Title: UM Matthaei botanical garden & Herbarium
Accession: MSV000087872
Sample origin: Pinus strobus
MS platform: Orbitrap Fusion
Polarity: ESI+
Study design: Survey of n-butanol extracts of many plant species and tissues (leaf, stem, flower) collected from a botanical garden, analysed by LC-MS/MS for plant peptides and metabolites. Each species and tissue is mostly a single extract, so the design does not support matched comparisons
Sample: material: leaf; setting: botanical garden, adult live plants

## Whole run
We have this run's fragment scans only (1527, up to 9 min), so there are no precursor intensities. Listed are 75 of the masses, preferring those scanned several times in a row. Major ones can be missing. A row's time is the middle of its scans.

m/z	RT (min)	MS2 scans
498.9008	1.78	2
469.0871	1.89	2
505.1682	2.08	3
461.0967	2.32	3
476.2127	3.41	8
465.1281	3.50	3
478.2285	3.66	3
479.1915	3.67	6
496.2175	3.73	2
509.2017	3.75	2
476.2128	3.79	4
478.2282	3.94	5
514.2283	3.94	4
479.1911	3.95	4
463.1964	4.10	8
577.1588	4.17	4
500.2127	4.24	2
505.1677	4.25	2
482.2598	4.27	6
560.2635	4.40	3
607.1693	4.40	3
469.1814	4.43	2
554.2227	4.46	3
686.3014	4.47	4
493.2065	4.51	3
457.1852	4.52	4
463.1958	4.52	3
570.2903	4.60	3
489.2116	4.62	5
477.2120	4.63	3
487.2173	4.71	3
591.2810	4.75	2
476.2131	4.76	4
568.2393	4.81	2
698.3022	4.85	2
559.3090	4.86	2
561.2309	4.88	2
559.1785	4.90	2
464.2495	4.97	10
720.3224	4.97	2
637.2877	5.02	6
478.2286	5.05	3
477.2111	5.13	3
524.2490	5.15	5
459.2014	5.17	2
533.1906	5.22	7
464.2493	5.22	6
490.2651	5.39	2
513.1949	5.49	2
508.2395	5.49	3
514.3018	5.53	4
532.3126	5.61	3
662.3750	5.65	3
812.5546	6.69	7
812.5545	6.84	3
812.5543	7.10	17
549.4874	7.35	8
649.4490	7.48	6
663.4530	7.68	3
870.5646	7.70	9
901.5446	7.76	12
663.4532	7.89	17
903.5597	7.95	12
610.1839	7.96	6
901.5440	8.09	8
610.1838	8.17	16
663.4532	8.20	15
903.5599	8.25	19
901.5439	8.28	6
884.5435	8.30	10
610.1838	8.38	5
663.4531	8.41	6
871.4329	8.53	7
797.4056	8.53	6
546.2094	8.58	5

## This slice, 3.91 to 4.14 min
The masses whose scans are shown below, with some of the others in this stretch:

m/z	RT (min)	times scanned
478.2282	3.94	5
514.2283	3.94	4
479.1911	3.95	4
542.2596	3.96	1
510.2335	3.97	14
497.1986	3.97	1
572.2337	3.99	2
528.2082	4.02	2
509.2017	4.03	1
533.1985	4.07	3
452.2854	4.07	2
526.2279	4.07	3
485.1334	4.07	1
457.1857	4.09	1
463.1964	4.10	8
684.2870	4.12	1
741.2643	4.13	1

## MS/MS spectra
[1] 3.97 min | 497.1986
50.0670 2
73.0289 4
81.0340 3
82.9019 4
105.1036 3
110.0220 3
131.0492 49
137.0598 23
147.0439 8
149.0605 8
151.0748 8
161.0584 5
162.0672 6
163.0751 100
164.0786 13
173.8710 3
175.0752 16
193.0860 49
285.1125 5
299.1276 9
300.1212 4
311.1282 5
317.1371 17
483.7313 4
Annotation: Neutral losses: C6H12O6 to 317.1371. Ion formula probably C24H33O11+. Another ion of the same compound would help confirm this.

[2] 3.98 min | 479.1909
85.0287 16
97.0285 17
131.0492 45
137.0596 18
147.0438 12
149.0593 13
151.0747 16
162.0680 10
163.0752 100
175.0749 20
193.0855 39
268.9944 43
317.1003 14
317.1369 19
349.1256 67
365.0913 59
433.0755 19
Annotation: Neutral losses: C6H10O5 to 317.1369. Assigned product ions: 193.0855 C11H13O3+, 175.0749 C11H11O2+, 163.0752 C10H11O2+, 137.0596 C8H9O2+, 131.0492 C9H7O+, 97.0285 C5H5O2+. Ion formula probably C24H31O10+.
Chance of each structure for C24H30O10 [M+H]+:
36% Oregonin, O=C(CCc1ccc(O)c(O)c1)CC(CCc1ccc(O)c(O)c1)OC1OCC(O)C(O)C1O
3% COc1ccc2c(c1CCOC1OC(CO)C(O)C(O)C1O)OC(c1ccc(O)cc1O)CC2 (in silico)
61% not listed

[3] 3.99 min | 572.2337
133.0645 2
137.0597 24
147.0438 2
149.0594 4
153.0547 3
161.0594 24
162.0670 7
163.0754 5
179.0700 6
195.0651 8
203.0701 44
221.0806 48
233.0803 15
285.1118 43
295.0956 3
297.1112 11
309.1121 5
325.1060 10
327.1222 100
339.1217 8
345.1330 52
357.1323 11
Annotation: Ion C26H38NO13+, likely [M+NH4]+ of C26H34O13; structure open.

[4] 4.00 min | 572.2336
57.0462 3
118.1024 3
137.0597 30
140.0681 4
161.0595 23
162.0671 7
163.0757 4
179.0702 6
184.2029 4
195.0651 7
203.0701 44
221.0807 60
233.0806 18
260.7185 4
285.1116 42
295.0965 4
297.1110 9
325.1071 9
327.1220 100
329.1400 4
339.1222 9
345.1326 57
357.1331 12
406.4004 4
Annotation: Ion C26H38NO13+, likely [M+NH4]+ of C26H34O13; structure open.

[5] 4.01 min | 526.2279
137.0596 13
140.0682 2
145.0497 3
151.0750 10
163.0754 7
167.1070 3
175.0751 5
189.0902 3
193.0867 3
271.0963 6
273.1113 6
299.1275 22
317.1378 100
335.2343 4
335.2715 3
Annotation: Tentatively 4,7'-Epoxy-3'-methoxy-4',5,9,9'-lignanetetrol 9'-glucoside, COc1cc(C2Oc3c(O)cc(CCCO)cc3C2COC2OC(CO)C(O)C(O)C2O)ccc1O or a related isomer (C25H32O11, [M+NH4]+). Class: 2-arylbenzofuran flavonoids.
Chance of each structure for C25H32O11 [M+NH4]+:
28% 4,7'-Epoxy-3'-methoxy-4',5,9,9'-lignanetetrol 9'-glucoside, COc1cc(C2Oc3c(O)cc(CCCO)cc3C2COC2OC(CO)C(O)C(O)C2O)ccc1O
4% Massonianoside D, COc1cc(C2Oc3c(O)cc(CCCO)cc3C2CO)ccc1OC1OC(CO)C(O)C(O)C1O
68% not listed

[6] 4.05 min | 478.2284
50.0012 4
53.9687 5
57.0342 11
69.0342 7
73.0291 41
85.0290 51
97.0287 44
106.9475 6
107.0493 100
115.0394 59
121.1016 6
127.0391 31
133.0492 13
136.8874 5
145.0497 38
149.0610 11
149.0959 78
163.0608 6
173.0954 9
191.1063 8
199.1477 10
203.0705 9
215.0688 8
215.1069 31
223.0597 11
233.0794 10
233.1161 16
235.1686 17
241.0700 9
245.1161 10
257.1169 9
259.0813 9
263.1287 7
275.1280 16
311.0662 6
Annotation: Peaks explained: 149.0959 C10H13O+, 107.0493 C7H7O+. C21H32O11, [M+NH4]+: 4-(4-Hydroxyphenyl)-2-butanyl 6-O-[(4xi)-alpha-L-threo-pentofuranosyl]-beta-D-glucopyranoside or an isomer (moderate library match). CC(CCc1ccc(O)cc1)OC1OC(COC2OC(CO)C(O)C2O)C(O)C(O)C1O. Belongs to Lipids and lipid-like molecules > Fatty Acyls.

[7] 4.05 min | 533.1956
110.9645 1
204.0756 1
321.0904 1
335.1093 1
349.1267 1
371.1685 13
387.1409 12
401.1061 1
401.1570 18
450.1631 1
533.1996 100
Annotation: Tentatively COc1cc(CCCO)ccc1OC(CO)C(O)c1ccc(OC2OCC(O)C(O)C2O)c(OC)c1 or a related isomer (C25H34O11, [M+Na]+). Class: Lignan glycosides.
Chance of each structure for C25H34O11 [M+Na]+:
37% COc1cc(CCCO)ccc1OC(CO)C(O)c1ccc(OC2OCC(O)C(O)C2O)c(OC)c1
63% not listed

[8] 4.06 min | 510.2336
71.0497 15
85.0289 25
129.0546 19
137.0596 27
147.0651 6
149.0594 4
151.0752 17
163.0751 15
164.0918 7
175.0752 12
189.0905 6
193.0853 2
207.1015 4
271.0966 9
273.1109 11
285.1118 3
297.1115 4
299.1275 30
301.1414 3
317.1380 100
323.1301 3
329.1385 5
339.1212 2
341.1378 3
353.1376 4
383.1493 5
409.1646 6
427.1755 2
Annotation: Peaks explained: 317.1380 C18H21O5+, 299.1275 C18H19O4+, 137.0596 C8H9O2+, 85.0289 C4H5O2+. Level 3: C25H32O10 | [M+NH4]+ | Massonianoside B or isomer | COc1cc(C2Oc3c(O)cc(CCCO)cc3C2CO)ccc1OC1OC(C)C(O)C(O)C1O. (Phenylpropanoids and polyketides / 2-arylbenzofuran flavonoids)

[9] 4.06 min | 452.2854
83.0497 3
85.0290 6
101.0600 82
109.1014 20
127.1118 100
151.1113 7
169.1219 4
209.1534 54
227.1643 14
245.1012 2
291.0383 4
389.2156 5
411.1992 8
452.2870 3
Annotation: Ion formula probably C21H42NO9+. Another ion of the same compound would help confirm this.

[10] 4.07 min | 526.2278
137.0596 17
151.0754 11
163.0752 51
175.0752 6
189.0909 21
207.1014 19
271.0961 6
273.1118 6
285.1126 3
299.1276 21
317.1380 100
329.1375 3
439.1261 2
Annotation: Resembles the [M+NH4]+ spectrum of a known compound (COc1ccc(C2Oc3c(OC)cc(CCCO)cc3C2COC2OC(CO)C(O)C(O)C2O)cc1OC, m/z 554.2596); the precursor differs by -C2H4. Ion C25H36NO11+, neutral C25H32O11. The scaffold is a hypothesis.

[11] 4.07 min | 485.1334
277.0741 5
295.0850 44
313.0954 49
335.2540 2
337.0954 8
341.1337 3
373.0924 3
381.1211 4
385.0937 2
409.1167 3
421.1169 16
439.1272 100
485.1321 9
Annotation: Neutral losses: CH2O2 to 439.1272, CH2O2 + H2O to 421.1169. No confident formula. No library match.

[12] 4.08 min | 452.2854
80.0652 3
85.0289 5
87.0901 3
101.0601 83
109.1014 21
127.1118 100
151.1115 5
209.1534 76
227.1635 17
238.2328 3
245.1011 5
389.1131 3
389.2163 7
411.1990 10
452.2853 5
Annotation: Ion formula probably C21H42NO9+. Another ion of the same compound would help confirm this.

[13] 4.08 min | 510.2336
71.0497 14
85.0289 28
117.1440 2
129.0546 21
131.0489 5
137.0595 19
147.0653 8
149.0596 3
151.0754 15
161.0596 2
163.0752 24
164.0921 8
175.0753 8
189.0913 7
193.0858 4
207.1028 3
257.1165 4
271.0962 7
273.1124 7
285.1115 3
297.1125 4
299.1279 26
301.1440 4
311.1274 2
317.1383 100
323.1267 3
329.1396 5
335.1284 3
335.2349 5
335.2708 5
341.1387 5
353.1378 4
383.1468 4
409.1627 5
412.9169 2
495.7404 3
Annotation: [M+NH4]+ of C25H32O10. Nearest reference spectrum Massonianoside B, COc1cc(C2Oc3c(O)cc(CCCO)cc3C2CO)ccc1OC1OC(C)C(O)C(O)C1O; the fit is partial, so an isomer is as likely. (2-arylbenzofuran flavonoids)

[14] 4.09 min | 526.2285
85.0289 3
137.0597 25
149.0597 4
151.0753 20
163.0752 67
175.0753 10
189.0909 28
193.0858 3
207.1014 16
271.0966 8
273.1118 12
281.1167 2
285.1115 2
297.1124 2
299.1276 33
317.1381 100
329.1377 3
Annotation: Assigned product ions: 317.1381 C18H21O5+, 299.1276 C18H19O4+, 163.0752 C10H11O2+. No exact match. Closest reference: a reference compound, COc1ccc(C2Oc3c(OC)cc(CCCO)cc3C2COC2OC(CO)C(O)C(O)C2O)cc1OC ([M+NH4]+ 554.2596), shifted by -28.0313 (-C2H4). So [M+NH4]+ of C25H32O11. The formula is firmer than the structure.

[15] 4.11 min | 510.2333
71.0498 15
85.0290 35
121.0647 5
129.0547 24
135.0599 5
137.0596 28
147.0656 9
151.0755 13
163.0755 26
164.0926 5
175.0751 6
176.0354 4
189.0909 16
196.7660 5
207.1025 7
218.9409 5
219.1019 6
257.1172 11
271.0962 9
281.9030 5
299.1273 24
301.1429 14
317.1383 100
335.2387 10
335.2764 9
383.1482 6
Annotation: Likely Massonianoside B, COc1cc(C2Oc3c(O)cc(CCCO)cc3C2CO)ccc1OC1OC(C)C(O)C(O)C1O or a close isomer (C25H32O10, [M+NH4]+).
Chance of each structure for C25H32O10 [M+NH4]+:
42% Massonianoside B, COc1cc(C2Oc3c(O)cc(CCCO)cc3C2CO)ccc1OC1OC(C)C(O)C(O)C1O
6% COc1cc(C2Oc3c(O)cc(CCCO)cc3C2COC2OC(C)C(O)C(O)C2O)ccc1O
52% not listed

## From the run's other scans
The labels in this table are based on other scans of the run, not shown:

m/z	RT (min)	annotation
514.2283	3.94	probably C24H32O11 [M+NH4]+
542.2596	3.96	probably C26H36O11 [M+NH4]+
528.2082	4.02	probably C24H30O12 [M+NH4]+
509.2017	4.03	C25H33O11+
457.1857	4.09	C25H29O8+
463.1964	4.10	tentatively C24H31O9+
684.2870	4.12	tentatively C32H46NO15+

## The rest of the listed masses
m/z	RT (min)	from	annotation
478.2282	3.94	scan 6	tentatively 4-(4-Hydroxyphenyl)-2-butanyl 6-O-[(4xi)-alpha-L-threo-pentofuranosyl]-beta-D-glucopyranoside or an isomer, C21H32O11 [M+NH4]+
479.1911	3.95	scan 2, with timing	probably [M+H-H2O]+ of the molecule that gives 514.2283 (C24H32O11)
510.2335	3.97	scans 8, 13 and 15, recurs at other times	likely Massonianoside B or an isomer, C25H32O10 [M+NH4]+ (perhaps background, or a peak's tail)
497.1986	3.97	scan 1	tentatively C24H33O11+
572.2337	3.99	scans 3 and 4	probably C26H34O13 [M+NH4]+
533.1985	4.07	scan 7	tentatively COc1cc(CCCO)ccc1OC(CO)C(O)c1ccc(OC2OCC(O)C(O)C2O)c(OC)c1 or an isomer, C25H34O11 [M+Na]+
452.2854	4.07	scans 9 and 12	tentatively C21H42NO9+
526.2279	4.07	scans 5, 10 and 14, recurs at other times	tentatively 4,7'-Epoxy-3'-methoxy-4',5,9,9'-lignanetetrol 9'-glucoside or an isomer, C25H32O11 [M+NH4]+ (perhaps background, or a peak's tail)
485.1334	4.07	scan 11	unassigned
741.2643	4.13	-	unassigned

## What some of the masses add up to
- At 3.94 min, 2 masses probably come from one molecule, C24H32O11: 514.2283 [M+NH4]+ and 479.1911 [M+H-H2O]+.